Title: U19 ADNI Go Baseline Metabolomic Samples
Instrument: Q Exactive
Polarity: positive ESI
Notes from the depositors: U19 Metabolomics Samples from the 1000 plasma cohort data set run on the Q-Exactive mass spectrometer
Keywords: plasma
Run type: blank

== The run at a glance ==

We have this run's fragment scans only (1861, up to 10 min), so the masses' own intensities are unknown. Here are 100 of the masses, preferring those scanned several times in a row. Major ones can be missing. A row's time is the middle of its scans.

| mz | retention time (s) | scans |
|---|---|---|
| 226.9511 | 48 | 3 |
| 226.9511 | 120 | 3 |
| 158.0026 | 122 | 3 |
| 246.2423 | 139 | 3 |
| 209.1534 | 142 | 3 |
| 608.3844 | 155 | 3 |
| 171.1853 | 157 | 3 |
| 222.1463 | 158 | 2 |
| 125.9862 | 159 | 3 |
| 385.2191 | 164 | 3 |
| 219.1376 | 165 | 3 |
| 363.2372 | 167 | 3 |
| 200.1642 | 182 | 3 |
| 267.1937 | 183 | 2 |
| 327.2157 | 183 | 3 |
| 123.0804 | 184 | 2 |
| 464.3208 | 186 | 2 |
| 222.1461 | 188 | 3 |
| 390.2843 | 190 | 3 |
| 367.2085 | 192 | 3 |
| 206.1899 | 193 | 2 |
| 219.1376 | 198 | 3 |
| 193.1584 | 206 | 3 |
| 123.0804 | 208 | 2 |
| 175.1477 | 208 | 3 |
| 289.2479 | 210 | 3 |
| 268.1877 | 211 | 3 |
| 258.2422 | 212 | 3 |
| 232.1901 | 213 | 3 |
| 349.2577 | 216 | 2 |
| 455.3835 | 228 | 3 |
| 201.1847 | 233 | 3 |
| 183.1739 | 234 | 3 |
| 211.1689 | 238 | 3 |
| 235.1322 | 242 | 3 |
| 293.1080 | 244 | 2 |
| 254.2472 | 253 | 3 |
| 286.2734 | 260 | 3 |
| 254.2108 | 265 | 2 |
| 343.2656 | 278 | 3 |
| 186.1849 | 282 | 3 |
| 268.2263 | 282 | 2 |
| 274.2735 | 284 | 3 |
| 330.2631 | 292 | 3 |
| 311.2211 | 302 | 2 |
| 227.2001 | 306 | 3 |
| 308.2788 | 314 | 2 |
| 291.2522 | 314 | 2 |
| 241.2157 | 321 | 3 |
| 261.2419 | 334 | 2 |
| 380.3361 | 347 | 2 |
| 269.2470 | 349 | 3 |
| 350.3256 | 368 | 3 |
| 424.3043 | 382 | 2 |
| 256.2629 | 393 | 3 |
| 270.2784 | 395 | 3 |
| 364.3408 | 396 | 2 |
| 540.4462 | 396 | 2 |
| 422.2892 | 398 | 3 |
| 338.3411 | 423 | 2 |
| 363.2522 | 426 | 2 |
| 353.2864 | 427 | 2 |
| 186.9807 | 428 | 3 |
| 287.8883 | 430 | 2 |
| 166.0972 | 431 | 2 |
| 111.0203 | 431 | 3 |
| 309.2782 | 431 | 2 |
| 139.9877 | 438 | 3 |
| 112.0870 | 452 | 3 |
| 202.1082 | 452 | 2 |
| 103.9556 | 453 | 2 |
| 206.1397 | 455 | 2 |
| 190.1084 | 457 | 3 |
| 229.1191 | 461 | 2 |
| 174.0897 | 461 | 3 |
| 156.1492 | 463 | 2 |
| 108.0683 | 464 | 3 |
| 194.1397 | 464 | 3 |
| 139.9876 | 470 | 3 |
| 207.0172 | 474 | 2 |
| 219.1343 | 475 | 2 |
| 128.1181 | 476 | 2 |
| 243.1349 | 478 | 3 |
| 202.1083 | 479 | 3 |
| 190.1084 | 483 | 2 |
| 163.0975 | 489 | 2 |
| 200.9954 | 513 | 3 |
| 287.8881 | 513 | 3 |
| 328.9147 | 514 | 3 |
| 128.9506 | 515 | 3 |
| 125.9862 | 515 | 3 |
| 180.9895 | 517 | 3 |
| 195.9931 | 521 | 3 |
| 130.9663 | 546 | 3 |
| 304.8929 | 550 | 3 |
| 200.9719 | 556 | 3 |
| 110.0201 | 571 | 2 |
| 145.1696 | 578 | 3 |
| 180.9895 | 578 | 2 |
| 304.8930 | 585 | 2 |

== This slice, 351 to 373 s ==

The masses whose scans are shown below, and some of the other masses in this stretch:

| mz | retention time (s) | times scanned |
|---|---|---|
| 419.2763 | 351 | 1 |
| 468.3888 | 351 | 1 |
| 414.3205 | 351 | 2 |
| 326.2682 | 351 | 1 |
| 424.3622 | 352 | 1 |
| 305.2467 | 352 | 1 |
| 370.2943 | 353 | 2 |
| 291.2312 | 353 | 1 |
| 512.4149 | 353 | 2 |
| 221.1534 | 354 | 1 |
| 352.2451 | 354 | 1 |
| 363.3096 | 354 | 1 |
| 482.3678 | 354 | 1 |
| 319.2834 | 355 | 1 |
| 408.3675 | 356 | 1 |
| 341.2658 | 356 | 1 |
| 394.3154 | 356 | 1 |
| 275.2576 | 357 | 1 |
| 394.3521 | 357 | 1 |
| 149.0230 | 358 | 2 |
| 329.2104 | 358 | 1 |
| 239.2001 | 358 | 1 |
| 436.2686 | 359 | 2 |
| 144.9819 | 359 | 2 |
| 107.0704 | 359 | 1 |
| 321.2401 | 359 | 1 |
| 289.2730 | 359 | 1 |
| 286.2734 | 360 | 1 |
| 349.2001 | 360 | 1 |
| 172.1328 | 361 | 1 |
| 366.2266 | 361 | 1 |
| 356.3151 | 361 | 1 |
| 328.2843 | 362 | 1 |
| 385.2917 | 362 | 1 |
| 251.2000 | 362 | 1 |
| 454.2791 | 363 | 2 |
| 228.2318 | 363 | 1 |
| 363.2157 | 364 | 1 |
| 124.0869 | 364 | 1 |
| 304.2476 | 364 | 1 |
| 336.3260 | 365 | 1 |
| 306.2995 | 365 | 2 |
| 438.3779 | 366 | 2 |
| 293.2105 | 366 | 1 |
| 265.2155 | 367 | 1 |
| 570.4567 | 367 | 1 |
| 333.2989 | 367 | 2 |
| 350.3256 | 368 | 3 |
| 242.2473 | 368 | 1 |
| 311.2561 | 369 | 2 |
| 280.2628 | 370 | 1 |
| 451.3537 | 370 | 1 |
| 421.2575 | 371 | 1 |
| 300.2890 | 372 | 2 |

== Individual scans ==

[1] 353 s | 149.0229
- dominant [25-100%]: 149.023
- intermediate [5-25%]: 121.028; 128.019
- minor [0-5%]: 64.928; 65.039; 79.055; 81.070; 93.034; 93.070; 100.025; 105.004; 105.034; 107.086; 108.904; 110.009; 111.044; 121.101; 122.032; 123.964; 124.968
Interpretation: The ion is C8H5O3+. May be an in-source fragment.
Peaks: 149.023 C8H5O3+ (precursor); 121.028 C7H5O2+ (CO lost); 105.034 C7H5O+ (CO2 lost); 93.034 C6H5O+ (C2O2 lost); 65.039 C5H5+ (C3O3 lost)

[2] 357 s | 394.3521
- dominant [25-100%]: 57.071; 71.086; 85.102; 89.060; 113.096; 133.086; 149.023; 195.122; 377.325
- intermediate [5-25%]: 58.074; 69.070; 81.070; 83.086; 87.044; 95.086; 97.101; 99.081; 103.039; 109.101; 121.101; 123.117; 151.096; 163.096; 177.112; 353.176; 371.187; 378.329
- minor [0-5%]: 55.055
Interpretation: [M+NH4]+ of C21H44O5; a weak lead is 2-[2-[2-(2-tridecoxyethoxy)ethoxy]ethoxy]ethanol, CCCCCCCCCCCCCOCCOCCOCCOCCO or something close to it. Likely class: Organooxygen compounds.
Chance of each structure for C21H44O5 [M+NH4]+: 2-[2-[2-(2-tridecoxyethoxy)ethoxy]ethoxy]ethanol, CCCCCCCCCCCCCOCCOCCOCCOCCO 0.23; 2-[2-[2-[2-(11-methyldodecoxy)ethoxy]ethoxy]ethoxy]ethanol, CC(C)CCCCCCCCCCOCCOCCOCCOCCO 0.06; other 0.71
Peaks: 195.122 C8H19O5+ (C13H29N lost); 163.096 C7H15O4+; 151.096 C6H15O4+; 113.096 C7H13O+; 109.101 C8H13+; 103.039 C4H7O3+; 99.081 C6H11O+; 97.101 C7H13+; 95.086 C7H11+; 87.044 C4H7O2+; 85.102 C6H13+; 83.086 C6H11+; 81.070 C6H9+; 71.086 C5H11+; 69.070 C5H9+; 57.071 C4H9+; 55.055 C4H7+

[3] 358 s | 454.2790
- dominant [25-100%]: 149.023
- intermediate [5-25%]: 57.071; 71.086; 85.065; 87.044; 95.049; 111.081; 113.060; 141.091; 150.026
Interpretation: Best ion formula, uncertain: C24H40NO7+. This ion alone may not settle the call.
Peaks: 149.023 C8H5O3+; 141.091 C8H13O2+; 113.060 C6H9O2+; 111.081 C7H11O+; 95.049 C6H7O+; 87.044 C4H7O2+; 85.065 C5H9O+; 71.086 C5H11+; 57.071 C4H9+

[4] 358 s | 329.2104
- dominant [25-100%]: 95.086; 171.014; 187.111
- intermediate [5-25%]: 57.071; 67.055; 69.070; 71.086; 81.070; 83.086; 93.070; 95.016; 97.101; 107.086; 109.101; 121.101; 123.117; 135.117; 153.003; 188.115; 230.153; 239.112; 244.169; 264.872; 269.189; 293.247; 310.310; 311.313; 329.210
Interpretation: Likely formula C21H28O3 ([M+H]+, ion C21H29O3+).
Chance of each structure for C21H28O3 [M+H]+: COC(=O)C1(C)CCCC2(C)c3cc(O)c(C(C)C)cc3C=CC12 0.21; methyl 7-oxodehydroabietate, COC(=O)C1(C)CCCC2(C)c3ccc(C(C)C)cc3C(=O)CC12 0.18; C=C(C)c1cc(O)cc2c1CCC1C(C)(C(=O)OC)CCCC21C 0.15; other 0.46
Peaks: 329.210 C21H29O3+ (precursor); 187.111 C13H15O+ (C8H14O2 lost); 109.101 C8H13+; 107.086 C8H11+; 97.101 C7H13+; 95.086 C7H11+; 93.070 C7H9+; 83.086 C6H11+; 81.070 C6H9+; 71.086 C5H11+; 69.070 C5H9+; 67.055 C5H7+; 57.071 C4H9+

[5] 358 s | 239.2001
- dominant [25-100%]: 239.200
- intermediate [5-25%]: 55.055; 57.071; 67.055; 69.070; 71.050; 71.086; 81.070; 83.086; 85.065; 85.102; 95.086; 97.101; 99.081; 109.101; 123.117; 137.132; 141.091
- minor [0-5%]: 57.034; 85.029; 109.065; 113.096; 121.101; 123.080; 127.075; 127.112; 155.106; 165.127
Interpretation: The ion is C15H27O2+.
Peaks: 239.200 C15H27O2+ (precursor); 165.127 C11H17O+ (C4H10O lost); 155.106 C9H15O2+ (C6H12 lost); 141.091 C8H13O2+ (C7H14 lost); 137.132 C10H17+ (C5H10O2 lost); 127.112 C8H15O+ (C7H12O lost); 127.075 C7H11O2+ (C8H16 lost); 123.080 C8H11O+ (C7H16O lost); 113.096 C7H13O+ (C8H14O lost); 109.101 C8H13+ (C7H14O2 lost); 109.065 C7H9O+ (C8H18O lost); 99.081 C6H11O+ (C9H16O lost); 97.101 C7H13+ (C8H14O2 lost); 95.086 C7H11+ (C8H16O2 lost); 85.102 C6H13+ (C9H14O2 lost); 85.065 C5H9O+ (C10H18O lost); 85.029 C4H5O2+ (C11H22 lost); 83.086 C6H11+ (C9H16O2 lost); 81.070 C6H9+ (C9H18O2 lost); 71.086 C5H11+ (C10H16O2 lost); 71.050 C4H7O+ (C11H20O lost); 69.070 C5H9+ (C10H18O2 lost); 67.055 C5H7+ (C10H20O2 lost); 57.071 C4H9+ (C11H18O2 lost); 57.034 C3H5O+ (C12H22O lost); 55.055 C4H7+ (C11H20O2 lost)

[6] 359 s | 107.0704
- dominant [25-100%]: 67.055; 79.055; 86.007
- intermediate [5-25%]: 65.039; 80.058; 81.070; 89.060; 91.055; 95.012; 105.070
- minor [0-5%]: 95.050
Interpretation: Likely formula C4H10O3 ([M+H]+, ion C4H11O3+). Some main peaks are unassigned, so the spectrum may be mixed.

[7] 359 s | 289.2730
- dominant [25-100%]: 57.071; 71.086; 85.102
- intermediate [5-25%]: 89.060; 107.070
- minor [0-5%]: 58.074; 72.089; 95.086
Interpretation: Likely formula C17H36O3 ([M+H]+, ion C17H37O3+).
Chance of each structure for C17H36O3 [M+H]+: 2-(2-tridecoxyethoxy)ethanol, CCCCCCCCCCCCCOCCOCCO 0.24; 2-[2-(11-methyldodecoxy)ethoxy]ethanol, CC(C)CCCCCCCCCCOCCOCCO 0.03; other 0.73
Peaks: 107.070 C4H11O3+ (C13H26 lost); 95.086 C7H11+; 85.102 C6H13+; 71.086 C5H11+; 57.071 C4H9+

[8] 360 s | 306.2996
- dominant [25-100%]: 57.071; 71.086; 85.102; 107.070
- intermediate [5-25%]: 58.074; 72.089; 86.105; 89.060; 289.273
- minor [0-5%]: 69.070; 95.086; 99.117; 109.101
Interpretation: Likely formula C17H36O3 ([M+NH4]+, ion C17H40NO3+). Likely class: Organooxygen compounds.
Chance of each structure for C17H36O3 [M+NH4]+: 2-(2-tridecoxyethoxy)ethanol, CCCCCCCCCCCCCOCCOCCO 0.16; other 0.84
Peaks: 289.273 C17H37O3+ (NH3 lost); 109.101 C8H13+; 107.070 C4H11O3+ (C13H29N lost); 99.117 C7H15+; 95.086 C7H11+; 85.102 C6H13+; 71.086 C5H11+; 69.070 C5H9+; 57.071 C4H9+

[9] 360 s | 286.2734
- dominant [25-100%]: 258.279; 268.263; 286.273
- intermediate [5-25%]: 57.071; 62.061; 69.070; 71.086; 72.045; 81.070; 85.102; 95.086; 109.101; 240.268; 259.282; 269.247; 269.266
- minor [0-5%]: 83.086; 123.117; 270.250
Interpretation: Likely formula C17H35NO2 ([M+H]+, ion C17H36NO2+).
Peaks: 286.273 C17H36NO2+ (precursor); 269.247 C17H33O2+ (NH3 lost); 268.263 C17H34NO+ (H2O lost); 258.279 C16H36NO+ (CO lost); 240.268 C16H34N+ (CH2O2 lost); 109.101 C8H13+; 95.086 C7H11+; 85.102 C6H13+; 83.086 C6H11+; 81.070 C6H9+; 72.045 C3H6NO+; 71.086 C5H11+; 69.070 C5H9+; 62.061 C2H8NO+; 57.071 C4H9+

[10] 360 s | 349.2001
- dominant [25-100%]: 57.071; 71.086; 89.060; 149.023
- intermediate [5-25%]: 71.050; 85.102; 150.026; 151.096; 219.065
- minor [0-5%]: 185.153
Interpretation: Likely formula C20H28O5 ([M+H]+, ion C20H29O5+). Likely class: Benzene and substituted derivatives.
Peaks: 219.065 C12H11O4+ (C8H18O lost); 185.153 C11H21O2+ (C9H8O3 lost); 151.096 C6H15O4+ (C14H14O lost); 149.023 C8H5O3+; 85.102 C6H13+; 71.086 C5H11+; 71.050 C4H7O+; 57.071 C4H9+

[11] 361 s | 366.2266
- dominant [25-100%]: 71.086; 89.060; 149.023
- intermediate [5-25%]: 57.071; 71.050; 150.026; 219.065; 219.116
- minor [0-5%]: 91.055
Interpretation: Elutes with scan 10, and together they fit one molecule, C20H28O5, as [M+H]+ there and [M+NH4]+ here. The ion is then C20H32NO5+.
Peaks: 219.116 C17H15+; 149.023 C8H5O3+; 91.055 C7H7+; 71.086 C5H11+; 71.050 C4H7O+; 57.071 C4H9+

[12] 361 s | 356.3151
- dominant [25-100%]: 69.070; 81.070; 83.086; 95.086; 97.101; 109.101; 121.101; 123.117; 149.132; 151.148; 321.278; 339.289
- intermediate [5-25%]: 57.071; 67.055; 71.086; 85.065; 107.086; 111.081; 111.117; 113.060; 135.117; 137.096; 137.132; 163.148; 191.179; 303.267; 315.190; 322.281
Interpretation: Likely formula C21H38O3 ([M+NH4]+, ion C21H42NO3+).
Peaks: 339.289 C21H39O3+ (NH3 lost); 321.278 C21H37O2+ (H2O + NH3 lost); 191.179 C14H23+; 163.148 C12H19+; 151.148 C11H19+; 149.132 C11H17+; 137.132 C10H17+; 137.096 C9H13O+; 113.060 C6H9O2+; 111.117 C8H15+; 111.081 C7H11O+; 109.101 C8H13+; 107.086 C8H11+; 97.101 C7H13+; 95.086 C7H11+; 85.065 C5H9O+; 83.086 C6H11+; 81.070 C6H9+; 71.086 C5H11+; 69.070 C5H9+; 67.055 C5H7+; 57.071 C4H9+

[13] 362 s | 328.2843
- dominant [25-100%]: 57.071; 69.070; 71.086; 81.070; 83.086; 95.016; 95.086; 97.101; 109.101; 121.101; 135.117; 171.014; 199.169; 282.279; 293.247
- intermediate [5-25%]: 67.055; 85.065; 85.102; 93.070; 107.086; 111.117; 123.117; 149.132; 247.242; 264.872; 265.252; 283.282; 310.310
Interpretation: The ion is C19H38NO3+.
Peaks: 293.247 C19H33O2+ (H2O + NH3 lost); 282.279 C18H36NO+ (CH2O2 lost); 265.252 C18H33O+ (CH5NO2 lost); 247.242 C18H31+; 199.169 C12H23O2+ (C7H15NO lost); 149.132 C11H17+; 111.117 C8H15+; 109.101 C8H13+; 107.086 C8H11+; 97.101 C7H13+; 95.086 C7H11+; 93.070 C7H9+; 85.102 C6H13+; 85.065 C5H9O+; 83.086 C6H11+; 81.070 C6H9+; 71.086 C5H11+; 69.070 C5H9+; 67.055 C5H7+; 57.071 C4H9+

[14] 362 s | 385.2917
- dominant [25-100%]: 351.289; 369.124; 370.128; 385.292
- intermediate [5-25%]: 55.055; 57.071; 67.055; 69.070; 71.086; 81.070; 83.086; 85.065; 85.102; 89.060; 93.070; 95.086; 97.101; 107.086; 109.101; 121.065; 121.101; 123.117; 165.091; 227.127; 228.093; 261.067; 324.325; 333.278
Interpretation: Best ion formula, uncertain: C20H42NaO5+. This ion alone may not settle the call.

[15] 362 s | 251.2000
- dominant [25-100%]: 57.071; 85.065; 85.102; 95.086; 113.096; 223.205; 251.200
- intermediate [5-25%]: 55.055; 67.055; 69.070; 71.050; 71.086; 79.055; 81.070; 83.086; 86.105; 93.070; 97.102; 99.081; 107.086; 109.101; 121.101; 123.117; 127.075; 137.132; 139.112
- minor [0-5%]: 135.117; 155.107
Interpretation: The ion is C16H27O2+.
Peaks: 251.200 C16H27O2+ (precursor); 223.205 C15H27O+ (CO lost); 155.107 C9H15O2+ (C7H12 lost); 139.112 C9H15O+ (C7H12O lost); 137.132 C10H17+ (C6H10O2 lost); 127.075 C7H11O2+ (C9H16 lost); 113.096 C7H13O+ (C9H14O lost); 109.101 C8H13+ (C8H14O2 lost); 107.086 C8H11+ (C8H16O2 lost); 99.081 C6H11O+ (C10H16O lost); 97.102 C7H13+ (C9H14O2 lost); 95.086 C7H11+ (C9H16O2 lost); 93.070 C7H9+ (C9H18O2 lost); 85.102 C6H13+ (C10H14O2 lost); 85.065 C5H9O+ (C11H18O lost); 83.086 C6H11+ (C10H16O2 lost); 81.070 C6H9+ (C10H18O2 lost); 79.055 C6H7+ (C10H20O2 lost); 71.086 C5H11+ (C11H16O2 lost); 71.050 C4H7O+ (C12H20O lost); 69.070 C5H9+ (C11H18O2 lost); 67.055 C5H7+ (C11H20O2 lost); 57.071 C4H9+ (C12H18O2 lost); 55.055 C4H7+ (C12H20O2 lost)

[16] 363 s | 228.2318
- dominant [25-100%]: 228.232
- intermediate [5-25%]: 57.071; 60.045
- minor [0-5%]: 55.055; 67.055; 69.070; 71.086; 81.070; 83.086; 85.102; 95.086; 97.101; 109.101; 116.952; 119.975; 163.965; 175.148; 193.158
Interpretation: The ion is C14H30NO+.
Chance of each structure for C14H29NO [M+H]+: N-dodecylacetamide, CCCCCCCCCCCCNC(C)=O 0.13; other 0.87
Peaks: 228.232 C14H30NO+ (precursor); 109.101 C8H13+; 97.101 C7H13+ (C7H17NO lost); 95.086 C7H11+; 85.102 C6H13+ (C8H17NO lost); 83.086 C6H11+ (C8H19NO lost); 81.070 C6H9+; 71.086 C5H11+ (C9H19NO lost); 69.070 C5H9+ (C9H21NO lost); 67.055 C5H7+; 60.045 C2H6NO+ (C12H24 lost); 57.071 C4H9+ (C10H21NO lost); 55.055 C4H7+ (C10H23NO lost)

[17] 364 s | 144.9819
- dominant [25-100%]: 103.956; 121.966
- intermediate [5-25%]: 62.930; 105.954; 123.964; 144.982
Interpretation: Reads as inorganic or metal-containing ion.

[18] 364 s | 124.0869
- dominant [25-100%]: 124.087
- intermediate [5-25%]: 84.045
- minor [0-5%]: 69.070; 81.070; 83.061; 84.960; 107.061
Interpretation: Best ion formula, uncertain: C6H10N3+.

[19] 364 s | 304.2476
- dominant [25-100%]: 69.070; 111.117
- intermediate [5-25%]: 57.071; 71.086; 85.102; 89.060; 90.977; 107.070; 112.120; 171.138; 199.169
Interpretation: [M+NH4]+ of C16H30O4; a weak lead is 2,2,4-Trimethyl-1,3-pentadienol diisobutyrate, CC(C)C(=O)OCC(C)(C)C(OC(=O)C(C)C)C(C)C or something close to it.
Chance of each structure for C16H30O4 [M+NH4]+: 2,2,4-Trimethyl-1,3-pentadienol diisobutyrate, CC(C)C(=O)OCC(C)(C)C(OC(=O)C(C)C)C(C)C 0.35; other 0.65
Peaks: 199.169 C12H23O2+ (C4H11NO2 lost); 171.138 C10H19O2+ (C6H15NO2 lost); 111.117 C8H15+ (C8H19NO4 lost); 107.070 C4H11O3+ (C12H23NO lost); 85.102 C6H13+; 71.086 C5H11+; 69.070 C5H9+; 57.071 C4H9+

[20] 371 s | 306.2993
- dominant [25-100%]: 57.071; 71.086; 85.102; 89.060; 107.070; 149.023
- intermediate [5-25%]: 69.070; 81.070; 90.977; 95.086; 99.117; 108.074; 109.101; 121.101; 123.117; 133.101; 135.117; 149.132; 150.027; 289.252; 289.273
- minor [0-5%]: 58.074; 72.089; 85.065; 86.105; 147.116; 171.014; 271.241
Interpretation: Likely formula C17H36O3 ([M+NH4]+, ion C17H40NO3+).
Chance of each structure for C17H36O3 [M+NH4]+: 2-(2-tridecoxyethoxy)ethanol, CCCCCCCCCCCCCOCCOCCO 0.16; other 0.84
Peaks: 289.273 C17H37O3+ (NH3 lost); 149.132 C11H17+; 109.101 C8H13+; 107.070 C4H11O3+ (C13H29N lost); 99.117 C7H15+; 95.086 C7H11+; 85.102 C6H13+; 85.065 C5H9O+; 81.070 C6H9+; 71.086 C5H11+; 69.070 C5H9+; 57.071 C4H9+

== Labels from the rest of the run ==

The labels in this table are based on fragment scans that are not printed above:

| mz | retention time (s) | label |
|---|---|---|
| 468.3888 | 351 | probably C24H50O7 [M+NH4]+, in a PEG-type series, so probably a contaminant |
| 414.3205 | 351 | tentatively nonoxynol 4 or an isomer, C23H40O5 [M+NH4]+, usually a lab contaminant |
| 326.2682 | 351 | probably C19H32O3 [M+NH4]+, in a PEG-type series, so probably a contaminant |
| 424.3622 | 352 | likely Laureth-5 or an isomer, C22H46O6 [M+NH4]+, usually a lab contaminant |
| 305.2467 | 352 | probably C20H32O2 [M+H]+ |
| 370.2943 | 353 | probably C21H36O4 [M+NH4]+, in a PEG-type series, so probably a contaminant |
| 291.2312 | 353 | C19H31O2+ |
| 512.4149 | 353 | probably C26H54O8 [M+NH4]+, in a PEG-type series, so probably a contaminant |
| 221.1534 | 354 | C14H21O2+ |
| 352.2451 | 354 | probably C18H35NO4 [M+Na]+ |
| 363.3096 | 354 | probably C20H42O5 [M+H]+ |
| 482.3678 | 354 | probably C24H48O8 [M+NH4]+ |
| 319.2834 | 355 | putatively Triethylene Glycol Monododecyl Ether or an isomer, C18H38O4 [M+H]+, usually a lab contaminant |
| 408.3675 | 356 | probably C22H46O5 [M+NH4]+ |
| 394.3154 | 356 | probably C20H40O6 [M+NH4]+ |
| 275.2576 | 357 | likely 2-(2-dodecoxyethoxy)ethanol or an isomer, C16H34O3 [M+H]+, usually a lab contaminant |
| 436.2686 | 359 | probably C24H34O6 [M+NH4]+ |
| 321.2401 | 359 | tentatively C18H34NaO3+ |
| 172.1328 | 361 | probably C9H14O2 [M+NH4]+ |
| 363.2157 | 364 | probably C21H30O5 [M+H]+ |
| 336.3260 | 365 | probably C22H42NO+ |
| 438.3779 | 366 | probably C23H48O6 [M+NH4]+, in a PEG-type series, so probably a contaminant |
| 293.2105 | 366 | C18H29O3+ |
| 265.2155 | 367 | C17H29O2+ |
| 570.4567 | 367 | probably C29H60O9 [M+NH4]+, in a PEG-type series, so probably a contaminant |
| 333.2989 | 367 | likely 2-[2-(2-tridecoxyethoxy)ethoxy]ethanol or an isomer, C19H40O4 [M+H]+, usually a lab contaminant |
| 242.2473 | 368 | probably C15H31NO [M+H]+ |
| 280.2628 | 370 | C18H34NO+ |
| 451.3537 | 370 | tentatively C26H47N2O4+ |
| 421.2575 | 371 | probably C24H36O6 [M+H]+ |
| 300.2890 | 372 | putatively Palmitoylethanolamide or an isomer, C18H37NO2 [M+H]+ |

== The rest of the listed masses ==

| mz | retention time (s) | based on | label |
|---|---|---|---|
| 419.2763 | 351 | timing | probably [M+Na]+ of the molecule that gives 414.3205 (tentatively nonoxynol 4 or an isomer), usually a lab contaminant |
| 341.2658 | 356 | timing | probably [M+Na]+ of the molecule that gives 319.2834 (putatively Triethylene Glycol Monododecyl Ether or an isomer), usually a lab contaminant |
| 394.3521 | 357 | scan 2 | tentatively 2-[2-[2-(2-tridecoxyethoxy)ethoxy]ethoxy]ethanol or an isomer, C21H44O5 [M+NH4]+, usually a lab contaminant |
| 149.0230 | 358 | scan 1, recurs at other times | C8H5O3+ (perhaps background, or a peak's tail) |
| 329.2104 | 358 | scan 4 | probably C21H28O3 [M+H]+ |
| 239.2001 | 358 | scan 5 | C15H27O2+ |
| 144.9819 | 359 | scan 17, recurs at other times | probably an inorganic or metal-containing ion (perhaps background, or a peak's tail) |
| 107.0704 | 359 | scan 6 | probably C4H10O3 [M+H]+ (the spectrum may be mixed) |
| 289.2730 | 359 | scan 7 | probably C17H36O3 [M+H]+ |
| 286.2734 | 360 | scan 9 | probably C17H35NO2 [M+H]+ |
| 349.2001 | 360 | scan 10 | probably C20H28O5 [M+H]+ |
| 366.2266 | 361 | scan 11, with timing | probably [M+NH4]+ of the molecule that gives 349.2001 (C20H28O5) |
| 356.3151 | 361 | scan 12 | probably C21H38O3 [M+NH4]+ |
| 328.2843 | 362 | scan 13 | C19H38NO3+ |
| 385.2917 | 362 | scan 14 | tentatively C20H42NaO5+ |
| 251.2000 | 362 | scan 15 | C16H27O2+ |
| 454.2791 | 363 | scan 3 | tentatively C24H40NO7+ |
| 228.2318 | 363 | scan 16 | C14H30NO+ |
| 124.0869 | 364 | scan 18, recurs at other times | tentatively C6H10N3+ (perhaps background, or a peak's tail) |
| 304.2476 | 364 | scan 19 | tentatively 2,2,4-Trimethyl-1,3-pentadienol diisobutyrate or an isomer, C16H30O4 [M+NH4]+, usually a lab contaminant |
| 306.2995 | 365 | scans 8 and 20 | probably C17H36O3 [M+NH4]+, in a PEG-type series, so probably a contaminant |
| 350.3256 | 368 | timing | probably [M+NH4]+ of the molecule that gives 333.2989 (likely 2-[2-(2-tridecoxyethoxy)ethoxy]ethanol or an isomer), usually a lab contaminant |
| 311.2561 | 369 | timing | probably [M+Na]+ of the molecule that gives 306.2995 (C17H36O3), in a PEG-type series, so probably a contaminant |

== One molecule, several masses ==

- At 351 s, 2 masses probably come from one molecule, tentatively nonoxynol 4 or an isomer (C23H40O5), usually a lab contaminant: 414.3205 [M+NH4]+ and 419.2763 [M+Na]+.
- At 355 s, 2 masses probably come from one molecule, putatively Triethylene Glycol Monododecyl Ether or an isomer (C18H38O4), usually a lab contaminant: 319.2834 [M+H]+ and 341.2658 [M+Na]+.
- At 360 s, 2 masses probably come from one molecule, C20H28O5: 349.2001 [M+H]+ and 366.2266 [M+NH4]+.
- At 365 s, 2 masses probably come from one molecule, C17H36O3, in a PEG-type series, so probably a contaminant: 306.2995 [M+NH4]+ and 311.2561 [M+Na]+.
- At 367 s, 2 masses probably come from one molecule, likely 2-[2-(2-tridecoxyethoxy)ethoxy]ethanol or an isomer (C19H40O4), usually a lab contaminant: 333.2989 [M+H]+ and 350.3256 [M+NH4]+.